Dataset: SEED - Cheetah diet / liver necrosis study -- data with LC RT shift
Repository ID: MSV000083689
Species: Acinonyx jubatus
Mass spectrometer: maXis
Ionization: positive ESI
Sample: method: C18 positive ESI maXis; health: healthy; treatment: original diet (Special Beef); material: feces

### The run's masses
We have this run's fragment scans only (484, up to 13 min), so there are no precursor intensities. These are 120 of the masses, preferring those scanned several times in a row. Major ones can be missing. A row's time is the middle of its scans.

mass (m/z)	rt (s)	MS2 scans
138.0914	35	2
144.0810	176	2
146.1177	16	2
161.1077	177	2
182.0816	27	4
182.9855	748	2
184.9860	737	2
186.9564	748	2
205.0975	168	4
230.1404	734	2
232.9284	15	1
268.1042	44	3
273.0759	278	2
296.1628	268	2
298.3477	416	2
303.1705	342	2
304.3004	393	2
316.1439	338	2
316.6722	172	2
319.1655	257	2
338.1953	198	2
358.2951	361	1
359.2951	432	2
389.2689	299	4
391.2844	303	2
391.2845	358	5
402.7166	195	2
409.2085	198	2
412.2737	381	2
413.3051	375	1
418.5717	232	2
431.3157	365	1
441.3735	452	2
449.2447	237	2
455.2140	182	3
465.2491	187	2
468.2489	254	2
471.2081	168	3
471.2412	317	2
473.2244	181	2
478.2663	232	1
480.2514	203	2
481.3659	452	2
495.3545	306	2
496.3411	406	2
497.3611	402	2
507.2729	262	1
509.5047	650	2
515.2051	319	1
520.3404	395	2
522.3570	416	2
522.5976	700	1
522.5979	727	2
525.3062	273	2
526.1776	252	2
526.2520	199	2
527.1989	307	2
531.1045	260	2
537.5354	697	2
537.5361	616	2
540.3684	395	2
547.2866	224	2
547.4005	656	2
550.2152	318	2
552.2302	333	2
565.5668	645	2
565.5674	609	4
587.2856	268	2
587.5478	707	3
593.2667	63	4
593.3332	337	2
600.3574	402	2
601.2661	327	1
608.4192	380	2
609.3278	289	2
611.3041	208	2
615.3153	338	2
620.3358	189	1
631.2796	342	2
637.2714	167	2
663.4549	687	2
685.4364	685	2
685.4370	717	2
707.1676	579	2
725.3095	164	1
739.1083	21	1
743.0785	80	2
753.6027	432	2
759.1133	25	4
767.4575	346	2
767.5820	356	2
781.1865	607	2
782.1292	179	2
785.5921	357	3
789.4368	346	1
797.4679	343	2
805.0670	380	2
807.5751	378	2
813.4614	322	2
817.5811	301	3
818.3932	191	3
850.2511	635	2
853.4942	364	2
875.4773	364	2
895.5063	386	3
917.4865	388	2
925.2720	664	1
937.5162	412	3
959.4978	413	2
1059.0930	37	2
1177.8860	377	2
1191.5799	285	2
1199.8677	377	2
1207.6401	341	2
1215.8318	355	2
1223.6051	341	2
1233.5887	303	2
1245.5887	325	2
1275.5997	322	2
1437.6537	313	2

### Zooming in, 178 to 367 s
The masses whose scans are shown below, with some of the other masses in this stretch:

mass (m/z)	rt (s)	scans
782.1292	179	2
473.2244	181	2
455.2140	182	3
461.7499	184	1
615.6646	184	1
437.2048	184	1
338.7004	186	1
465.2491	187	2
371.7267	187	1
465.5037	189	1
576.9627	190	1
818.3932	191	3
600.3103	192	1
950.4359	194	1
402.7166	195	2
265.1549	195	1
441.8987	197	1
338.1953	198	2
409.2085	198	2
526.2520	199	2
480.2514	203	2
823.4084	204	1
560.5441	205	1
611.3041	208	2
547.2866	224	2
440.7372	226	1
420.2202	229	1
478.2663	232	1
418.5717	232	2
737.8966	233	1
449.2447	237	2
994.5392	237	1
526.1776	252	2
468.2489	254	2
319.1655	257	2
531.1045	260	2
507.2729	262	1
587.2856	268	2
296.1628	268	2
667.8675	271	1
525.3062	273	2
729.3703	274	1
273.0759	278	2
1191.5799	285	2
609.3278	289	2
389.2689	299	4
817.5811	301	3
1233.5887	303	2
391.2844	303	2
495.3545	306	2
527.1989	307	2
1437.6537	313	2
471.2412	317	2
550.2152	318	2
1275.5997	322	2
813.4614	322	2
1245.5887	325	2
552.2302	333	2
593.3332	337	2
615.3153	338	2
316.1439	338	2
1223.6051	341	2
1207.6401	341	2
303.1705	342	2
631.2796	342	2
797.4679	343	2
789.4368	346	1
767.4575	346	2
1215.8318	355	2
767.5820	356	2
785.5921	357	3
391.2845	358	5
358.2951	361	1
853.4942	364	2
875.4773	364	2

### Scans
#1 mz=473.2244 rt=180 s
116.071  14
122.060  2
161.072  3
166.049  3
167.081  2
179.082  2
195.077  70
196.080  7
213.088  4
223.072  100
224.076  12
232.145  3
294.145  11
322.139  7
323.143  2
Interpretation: Best ion formula, uncertain: C20H33N4O9+. This ion alone may not settle the call. Estimated probability 0.72.
Peak formulas, by exact mass:
  116.071 = C5H10NO2+
  195.077 = C9H11N2O3+
  213.088 = C9H13N2O4+
  223.072 = C10H11N2O4+
  294.145 = C14H20N3O4+
  322.139 = C15H20N3O5+

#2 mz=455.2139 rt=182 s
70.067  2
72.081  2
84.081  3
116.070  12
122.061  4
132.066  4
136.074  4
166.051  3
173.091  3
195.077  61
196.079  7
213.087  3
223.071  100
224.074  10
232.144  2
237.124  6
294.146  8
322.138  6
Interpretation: Best ion formula, uncertain: C20H31N4O8+. This ion alone may not settle the call. Estimated probability 0.59.
Peak formulas, by exact mass:
  116.070 = C5H10NO2+
  132.066 = C5H10NO3+
  195.077 = C9H11N2O3+
  223.071 = C10H11N2O4+
  237.124 = C12H17N2O3+
  294.146 = C14H20N3O4+
  322.138 = C15H20N3O5+

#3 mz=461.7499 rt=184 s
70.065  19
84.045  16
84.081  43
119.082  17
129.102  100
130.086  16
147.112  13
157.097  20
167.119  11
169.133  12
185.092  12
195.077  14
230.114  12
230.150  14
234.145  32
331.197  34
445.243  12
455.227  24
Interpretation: By mass alone: 167.119 C9H15N2O+, 157.097 C7H13N2O2+, 147.112 C6H15N2O2+, 130.086 C6H12NO2+, 129.102 C6H13N2O+, 84.081 C5H10N+, 84.045 C4H6NO+, 70.065 C4H8N+. Possible markers: 84.081 (lysine or pipecolate immonium), 84.045 (glutamate or glutamine fragment), 70.065 (proline immonium). Formula: undetermined. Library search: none.

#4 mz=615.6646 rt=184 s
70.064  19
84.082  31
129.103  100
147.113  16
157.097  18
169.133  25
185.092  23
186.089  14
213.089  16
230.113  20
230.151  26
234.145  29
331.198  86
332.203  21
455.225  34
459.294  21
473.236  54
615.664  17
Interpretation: By mass alone: 157.097 C7H13N2O2+, 147.113 C6H15N2O2+, 129.103 C6H13N2O+. Formula: undetermined. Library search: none.

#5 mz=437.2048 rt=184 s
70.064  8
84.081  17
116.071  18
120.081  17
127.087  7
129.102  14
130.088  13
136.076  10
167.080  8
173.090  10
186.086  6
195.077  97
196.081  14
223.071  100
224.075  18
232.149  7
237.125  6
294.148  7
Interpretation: By mass alone: 129.102 C6H13N2O+, 127.087 C6H11N2O+, 120.081 C8H10N+, 116.071 C5H10NO2+, 84.081 C5H10N+. Possible markers: 120.081 (phenylalanine immonium), 84.081 (lysine or pipecolate immonium). Formula: undetermined. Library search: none.

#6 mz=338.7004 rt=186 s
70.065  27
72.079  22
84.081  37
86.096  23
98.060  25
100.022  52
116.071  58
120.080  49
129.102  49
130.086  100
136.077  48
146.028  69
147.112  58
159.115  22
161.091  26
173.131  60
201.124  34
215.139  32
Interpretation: By mass alone: 130.086 C6H12NO2+, 129.102 C6H13N2O+, 120.080 C8H10N+, 116.071 C5H10NO2+, 98.060 C5H8NO+, 86.096 C5H12N+, 84.081 C5H10N+, 70.065 C4H8N+. Possible markers: 120.080 (phenylalanine immonium), 86.096 (leucine or isoleucine immonium), 84.081 (lysine or pipecolate immonium). Formula: undetermined. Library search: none.

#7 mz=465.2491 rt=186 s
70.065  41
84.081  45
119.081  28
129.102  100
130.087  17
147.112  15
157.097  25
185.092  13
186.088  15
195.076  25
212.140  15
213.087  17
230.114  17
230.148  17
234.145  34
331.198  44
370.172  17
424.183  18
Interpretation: By mass alone: 130.087 C6H12NO2+, 129.102 C6H13N2O+, 119.081 C4H11N2O2+, 84.081 C5H10N+, 70.065 C4H8N+. Possible markers: 84.081 (lysine or pipecolate immonium), 70.065 (proline immonium). Formula: undetermined. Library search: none.

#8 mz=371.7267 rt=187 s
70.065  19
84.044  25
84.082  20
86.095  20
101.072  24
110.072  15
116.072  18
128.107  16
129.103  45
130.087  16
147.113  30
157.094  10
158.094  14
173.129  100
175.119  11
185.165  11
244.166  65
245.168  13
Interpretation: By mass alone: 147.113 C6H15N2O2+, 130.087 C6H12NO2+, 129.103 C6H13N2O+, 116.072 C5H10NO2+, 101.072 C4H9N2O+, 84.082 C5H10N+, 84.044 C4H6NO+, 70.065 C4H8N+. Possible markers: 84.082 (lysine or pipecolate immonium), 84.044 (glutamate or glutamine fragment), 70.065 (proline immonium). Formula: undetermined. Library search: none.

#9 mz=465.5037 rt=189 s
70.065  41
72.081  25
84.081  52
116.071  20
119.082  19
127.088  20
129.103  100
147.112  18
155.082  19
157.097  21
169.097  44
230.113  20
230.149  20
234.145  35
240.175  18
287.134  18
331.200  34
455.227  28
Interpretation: By mass alone: 169.097 C8H13N2O2+, 155.082 C7H11N2O2+, 147.112 C6H15N2O2+, 129.103 C6H13N2O+, 119.082 C4H11N2O2+, 116.071 C5H10NO2+, 84.081 C5H10N+, 72.081 C4H10N+, 70.065 C4H8N+. Possible markers: 84.081 (lysine or pipecolate immonium), 70.065 (proline immonium). Formula: undetermined. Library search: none.

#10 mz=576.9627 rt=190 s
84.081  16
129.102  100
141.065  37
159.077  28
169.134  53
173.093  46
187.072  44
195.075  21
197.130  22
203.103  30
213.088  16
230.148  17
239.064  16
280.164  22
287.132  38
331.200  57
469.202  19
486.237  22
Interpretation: By mass alone: 169.134 C9H17N2O+, 159.077 C6H11N2O3+, 84.081 C5H10N+. Possible markers: 84.081 (lysine or pipecolate immonium). Formula: undetermined. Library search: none.

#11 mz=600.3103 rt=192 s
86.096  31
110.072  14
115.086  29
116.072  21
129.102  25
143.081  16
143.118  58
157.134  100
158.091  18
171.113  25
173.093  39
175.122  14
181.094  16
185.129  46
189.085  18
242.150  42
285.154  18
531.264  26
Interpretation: By mass alone: 143.118 C7H15N2O+, 143.081 C6H11N2O2+, 115.086 C5H11N2O+, 86.096 C5H12N+. Possible markers: 86.096 (leucine or isoleucine immonium). Formula: undetermined. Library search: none.

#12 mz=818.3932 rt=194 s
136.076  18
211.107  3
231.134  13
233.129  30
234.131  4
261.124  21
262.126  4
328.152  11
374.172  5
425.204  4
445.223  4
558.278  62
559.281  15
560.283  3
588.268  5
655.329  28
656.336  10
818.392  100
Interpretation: Best ion formula, uncertain: C38H56N7O13+. Estimated probability 0.64.
Peak formulas, by exact mass:
  136.076 = C8H10NO+
  211.107 = C10H15N2O3+
  233.129 = C13H17N2O2+
  261.124 = C14H17N2O3+
  425.204 = C19H29N4O7+
  558.278 = C24H40N5O10+
  655.329 = C29H47N6O11+
  656.336 = C31H50N3O12+
  818.392 = C38H56N7O13+ precursor

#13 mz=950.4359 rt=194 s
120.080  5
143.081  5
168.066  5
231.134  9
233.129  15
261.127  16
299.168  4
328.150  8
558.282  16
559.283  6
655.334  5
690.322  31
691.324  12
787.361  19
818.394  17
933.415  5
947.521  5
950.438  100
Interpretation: Mass differences fit C5H8O4 to 818.394. By mass alone: 168.066 C8H10NO3+, 120.080 C8H10N+. Possible markers: 120.080 (phenylalanine immonium). Formula: undetermined. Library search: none.

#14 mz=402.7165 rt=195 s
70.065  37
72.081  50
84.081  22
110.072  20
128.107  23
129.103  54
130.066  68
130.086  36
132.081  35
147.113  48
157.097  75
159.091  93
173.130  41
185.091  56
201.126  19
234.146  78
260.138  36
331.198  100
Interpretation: By mass alone: 159.091 C10H11N2+, 147.113 C6H15N2O2+, 132.081 C9H10N+, 130.066 C9H8N+, 129.103 C6H13N2O+, 84.081 C5H10N+, 72.081 C4H10N+, 70.065 C4H8N+. Possible markers: 159.091 (tryptophan immonium), 130.066 (indole methylene), 84.081 (lysine or pipecolate immonium). Formula: undetermined. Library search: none.

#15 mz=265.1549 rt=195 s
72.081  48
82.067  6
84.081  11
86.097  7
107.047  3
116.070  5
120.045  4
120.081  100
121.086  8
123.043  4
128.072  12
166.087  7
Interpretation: Ion C14H21N2O3+, likely [M+H]+ of C14H20N2O3; structure open. Estimated probability 0.96. Class: Carboxylic acids and derivatives.
Chance of each structure for C14H20N2O3 [M+H]+:
  Valylphenylalanine, CC(C)C(N)C(=O)NC(Cc1ccccc1)C(=O)O (0.10)
  other (0.90)
Peak formulas, by exact mass:
  72.081 = C4H10N+
  84.081 = C5H10N+
  86.097 = C5H12N+
  116.070 = C5H10NO2+
  120.045 = C7H6NO+
  120.081 = C8H10N+
  128.072 = C6H10NO2+

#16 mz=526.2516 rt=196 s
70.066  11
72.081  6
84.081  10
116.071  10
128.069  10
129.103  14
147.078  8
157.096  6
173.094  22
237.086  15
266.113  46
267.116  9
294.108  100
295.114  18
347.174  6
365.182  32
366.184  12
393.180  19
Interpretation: By mass alone: 129.103 C6H13N2O+, 116.071 C5H10NO2+, 84.081 C5H10N+, 72.081 C4H10N+, 70.066 C4H8N+. Formula: undetermined. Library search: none.

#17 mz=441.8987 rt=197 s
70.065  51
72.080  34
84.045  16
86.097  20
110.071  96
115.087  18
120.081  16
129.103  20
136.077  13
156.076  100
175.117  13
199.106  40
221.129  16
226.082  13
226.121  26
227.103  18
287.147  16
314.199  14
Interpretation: By mass alone: 156.076 C6H10N3O2+, 136.077 C8H10NO+, 129.103 C6H13N2O+, 120.081 C8H10N+, 115.087 C5H11N2O+, 110.071 C5H8N3+, 86.097 C5H12N+, 72.080 C4H10N+, 70.065 C4H8N+. Possible markers: 120.081 (phenylalanine immonium), 110.071 (histidine immonium), 86.097 (leucine or isoleucine immonium). Formula: undetermined. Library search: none.

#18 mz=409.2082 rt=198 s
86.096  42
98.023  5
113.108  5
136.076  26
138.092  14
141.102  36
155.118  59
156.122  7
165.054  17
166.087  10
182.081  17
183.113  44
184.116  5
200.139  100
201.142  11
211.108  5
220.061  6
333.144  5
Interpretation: [M+H]+ of C19H28N4O6; a weak lead is Asn-Leu-Tyr, CC(C)CC(NC(=O)C(N)CC(N)=O)C(=O)NC(Cc1ccc(O)cc1)C(=O)O or something close to it. Estimated probability 0.52. Class: Polypeptides.
Chance of each structure for C19H28N4O6 [M+H]+:
  Asn-Leu-Tyr, CC(C)CC(NC(=O)C(N)CC(N)=O)C(=O)NC(Cc1ccc(O)cc1)C(=O)O (0.42)
  Asn-Ile-Tyr, CCC(C)C(NC(=O)C(N)CC(N)=O)C(=O)NC(Cc1ccc(O)cc1)C(=O)O (0.10)
  other (0.48)
Peak formulas, by exact mass:
  86.096 = C5H12N+
  113.108 = C6H13N2+
  136.076 = C8H10NO+
  138.092 = C8H12NO+
  141.102 = C7H13N2O+
  155.118 = C8H15N2O+
  165.054 = C9H9O3+
  166.087 = C9H12NO2+
  182.081 = C9H12NO3+
  183.113 = C9H15N2O2+
  200.139 = C9H18N3O2+
  211.108 = C10H15N2O3+
  220.061 = C11H10NO4+
  333.144 = C17H21N2O5+ loss of C2H8N2O

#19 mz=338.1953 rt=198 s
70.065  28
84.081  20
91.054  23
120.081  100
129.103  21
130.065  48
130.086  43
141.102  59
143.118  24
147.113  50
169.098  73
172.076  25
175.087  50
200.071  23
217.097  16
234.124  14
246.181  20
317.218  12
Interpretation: By mass alone: 147.113 C6H15N2O2+, 143.118 C7H15N2O+, 141.102 C7H13N2O+, 130.065 C9H8N+, 129.103 C6H13N2O+, 120.081 C8H10N+, 91.054 C7H7+, 84.081 C5H10N+, 70.065 C4H8N+. Possible markers: 130.065 (indole methylene), 120.081 (phenylalanine immonium), 91.054 (benzyl or tropylium). Formula: undetermined. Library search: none.

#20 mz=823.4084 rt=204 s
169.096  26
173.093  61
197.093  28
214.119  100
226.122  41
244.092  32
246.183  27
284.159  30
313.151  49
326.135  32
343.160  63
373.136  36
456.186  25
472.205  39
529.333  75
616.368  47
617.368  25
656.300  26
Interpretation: Formula: undetermined. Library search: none.

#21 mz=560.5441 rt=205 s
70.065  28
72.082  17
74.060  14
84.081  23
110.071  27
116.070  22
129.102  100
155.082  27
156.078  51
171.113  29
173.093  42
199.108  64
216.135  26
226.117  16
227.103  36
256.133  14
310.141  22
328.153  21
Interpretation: By mass alone: 155.082 C7H11N2O2+, 116.070 C5H10NO2+, 110.071 C5H8N3+, 84.081 C5H10N+, 74.060 C3H8NO+, 72.082 C4H10N+, 70.065 C4H8N+. Possible markers: 110.071 (histidine immonium), 84.081 (lysine or pipecolate immonium), 70.065 (proline immonium). Formula: undetermined. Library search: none.

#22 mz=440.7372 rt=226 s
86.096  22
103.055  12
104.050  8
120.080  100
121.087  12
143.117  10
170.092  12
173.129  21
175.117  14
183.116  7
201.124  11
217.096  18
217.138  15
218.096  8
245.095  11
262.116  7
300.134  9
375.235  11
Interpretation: By mass alone: 170.092 C7H12N3O2+, 121.087 C5H13O3+, 120.080 C8H10N+, 104.050 C7H6N+, 103.055 C8H7+, 86.096 C5H12N+. Possible markers: 120.080 (phenylalanine immonium), 86.096 (leucine or isoleucine immonium). Formula: undetermined. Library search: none.

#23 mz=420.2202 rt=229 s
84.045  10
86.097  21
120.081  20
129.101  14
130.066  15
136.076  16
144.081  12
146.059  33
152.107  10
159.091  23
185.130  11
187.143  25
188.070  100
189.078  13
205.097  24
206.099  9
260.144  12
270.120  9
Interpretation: By mass alone: 159.091 C10H11N2+, 152.107 C9H14NO+, 144.081 C10H10N+, 136.076 C8H10NO+, 130.066 C9H8N+, 120.081 C8H10N+, 86.097 C5H12N+. Possible markers: 159.091 (tryptophan immonium), 136.076 (tyrosine immonium), 120.081 (phenylalanine immonium). Formula: undetermined. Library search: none.

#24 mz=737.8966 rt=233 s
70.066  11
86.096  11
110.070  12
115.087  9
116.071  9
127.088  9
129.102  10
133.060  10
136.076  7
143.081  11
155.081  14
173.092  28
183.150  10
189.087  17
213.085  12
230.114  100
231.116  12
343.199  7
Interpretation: By mass alone: 173.092 C7H13N2O3+, 143.081 C6H11N2O2+, 136.076 C8H10NO+, 116.071 C5H10NO2+, 115.087 C5H11N2O+, 86.096 C5H12N+. Formula: undetermined. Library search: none.

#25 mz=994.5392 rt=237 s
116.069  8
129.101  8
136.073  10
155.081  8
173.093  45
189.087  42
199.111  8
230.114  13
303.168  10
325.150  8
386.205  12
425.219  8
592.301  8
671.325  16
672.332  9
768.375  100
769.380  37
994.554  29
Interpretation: Formula: undetermined. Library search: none.

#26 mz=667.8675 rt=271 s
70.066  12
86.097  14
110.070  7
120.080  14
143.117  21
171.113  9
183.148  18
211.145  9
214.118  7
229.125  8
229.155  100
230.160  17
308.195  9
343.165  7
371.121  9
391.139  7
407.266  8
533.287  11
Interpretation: By mass alone: 171.113 C8H15N2O2+, 120.080 C8H10N+, 86.097 C5H12N+, 70.066 C4H8N+. Formula: undetermined. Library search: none.

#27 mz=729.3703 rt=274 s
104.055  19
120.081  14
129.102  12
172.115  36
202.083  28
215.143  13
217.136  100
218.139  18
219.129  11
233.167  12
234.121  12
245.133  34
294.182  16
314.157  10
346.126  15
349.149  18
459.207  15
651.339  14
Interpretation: By mass alone: 120.081 C8H10N+. Formula: undetermined. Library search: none.

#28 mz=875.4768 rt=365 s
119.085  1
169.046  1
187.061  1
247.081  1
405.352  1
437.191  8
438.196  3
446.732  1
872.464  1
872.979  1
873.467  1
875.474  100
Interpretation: Ion C45H72NaO15+, likely [M+Na]+ of C45H72O15; structure open. This ion alone may not settle the call. Estimated probability 0.87.
Peak formulas, by exact mass:
  119.085 = C9H11+
  187.061 = C8H11O5+
  247.081 = C10H15O7+
  405.352 = C30H45+
  437.191 = C33H25O+
  875.474 = C45H72NaO15+ precursor

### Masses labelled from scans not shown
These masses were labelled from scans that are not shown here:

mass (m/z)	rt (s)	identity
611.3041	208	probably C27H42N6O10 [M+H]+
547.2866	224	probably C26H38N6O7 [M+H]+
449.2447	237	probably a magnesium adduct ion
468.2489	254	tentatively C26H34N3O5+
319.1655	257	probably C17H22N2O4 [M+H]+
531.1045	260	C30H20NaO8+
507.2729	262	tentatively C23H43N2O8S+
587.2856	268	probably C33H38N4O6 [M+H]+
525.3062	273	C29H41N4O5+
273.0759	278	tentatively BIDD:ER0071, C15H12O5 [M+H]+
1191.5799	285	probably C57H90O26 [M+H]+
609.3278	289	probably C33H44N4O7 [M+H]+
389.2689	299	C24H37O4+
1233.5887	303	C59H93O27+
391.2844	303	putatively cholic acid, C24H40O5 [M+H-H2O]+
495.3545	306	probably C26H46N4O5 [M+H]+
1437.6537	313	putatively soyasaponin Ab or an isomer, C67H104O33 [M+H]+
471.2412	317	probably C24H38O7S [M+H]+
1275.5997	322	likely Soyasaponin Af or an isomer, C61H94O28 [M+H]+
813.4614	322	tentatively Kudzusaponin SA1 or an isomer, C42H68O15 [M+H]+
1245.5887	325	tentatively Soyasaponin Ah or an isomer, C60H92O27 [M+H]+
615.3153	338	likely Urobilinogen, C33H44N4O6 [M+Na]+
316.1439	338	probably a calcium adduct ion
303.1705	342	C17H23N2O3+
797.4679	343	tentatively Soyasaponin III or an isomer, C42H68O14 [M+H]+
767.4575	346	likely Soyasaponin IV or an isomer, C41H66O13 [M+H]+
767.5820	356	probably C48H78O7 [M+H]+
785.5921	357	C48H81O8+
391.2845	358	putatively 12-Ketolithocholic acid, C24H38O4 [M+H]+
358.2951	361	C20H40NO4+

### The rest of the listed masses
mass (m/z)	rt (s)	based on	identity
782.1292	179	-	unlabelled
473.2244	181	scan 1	tentatively C20H33N4O9+
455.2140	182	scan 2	tentatively C20H31N4O8+
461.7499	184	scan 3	unlabelled
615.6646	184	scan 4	unlabelled
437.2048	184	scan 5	unlabelled
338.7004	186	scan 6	unlabelled
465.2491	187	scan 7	unlabelled
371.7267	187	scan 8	unlabelled
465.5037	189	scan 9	unlabelled
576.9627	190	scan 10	unlabelled
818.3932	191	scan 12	tentatively C38H56N7O13+
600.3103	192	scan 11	unlabelled
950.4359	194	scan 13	unlabelled
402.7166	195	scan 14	unlabelled
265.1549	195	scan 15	probably C14H20N2O3 [M+H]+
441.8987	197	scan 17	unlabelled
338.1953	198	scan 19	unlabelled
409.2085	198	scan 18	tentatively Asn-Leu-Tyr or an isomer, C19H28N4O6 [M+H]+
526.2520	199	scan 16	unlabelled
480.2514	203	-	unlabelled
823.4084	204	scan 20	unlabelled
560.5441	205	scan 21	unlabelled
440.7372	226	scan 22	unlabelled
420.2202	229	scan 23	unlabelled
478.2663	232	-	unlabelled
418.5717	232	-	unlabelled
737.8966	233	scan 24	unlabelled
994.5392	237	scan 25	unlabelled
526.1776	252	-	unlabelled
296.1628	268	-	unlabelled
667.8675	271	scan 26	unlabelled
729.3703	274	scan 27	unlabelled
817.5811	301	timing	probably [2M+H]+ of the molecule that gives 391.2844 (putatively cholic acid)
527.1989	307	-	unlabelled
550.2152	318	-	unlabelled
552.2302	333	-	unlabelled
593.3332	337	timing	probably [M+H]+ of the molecule that gives 615.3153 (likely Urobilinogen)
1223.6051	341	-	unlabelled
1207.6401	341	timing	probably [2M+Na]+ of the molecule that gives 615.3153 (likely Urobilinogen)
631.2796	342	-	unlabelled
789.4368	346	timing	probably [M+Na]+ of the molecule that gives 767.4575 (likely Soyasaponin IV or an isomer)
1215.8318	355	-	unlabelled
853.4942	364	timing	probably [M+H]+ of the molecule that gives 875.4773 (C45H72O15)
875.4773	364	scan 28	probably C45H72O15 [M+Na]+

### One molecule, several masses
- At 303 s, 2 masses probably come from one molecule, putatively cholic acid (C24H40O5): 391.2844 [M+H-H2O]+ and 817.5811 [2M+H]+.
- At 338 s, 3 masses probably come from one molecule, likely Urobilinogen (C33H44N4O6): 615.3153 [M+Na]+, 593.3332 [M+H]+ and 1207.6401 [2M+Na]+.
- At 346 s, 2 masses probably come from one molecule, likely Soyasaponin IV or an isomer (C41H66O13): 767.4575 [M+H]+ and 789.4368 [M+Na]+.
- At 364 s, 2 masses probably come from one molecule, C45H72O15: 875.4773 [M+Na]+ and 853.4942 [M+H]+.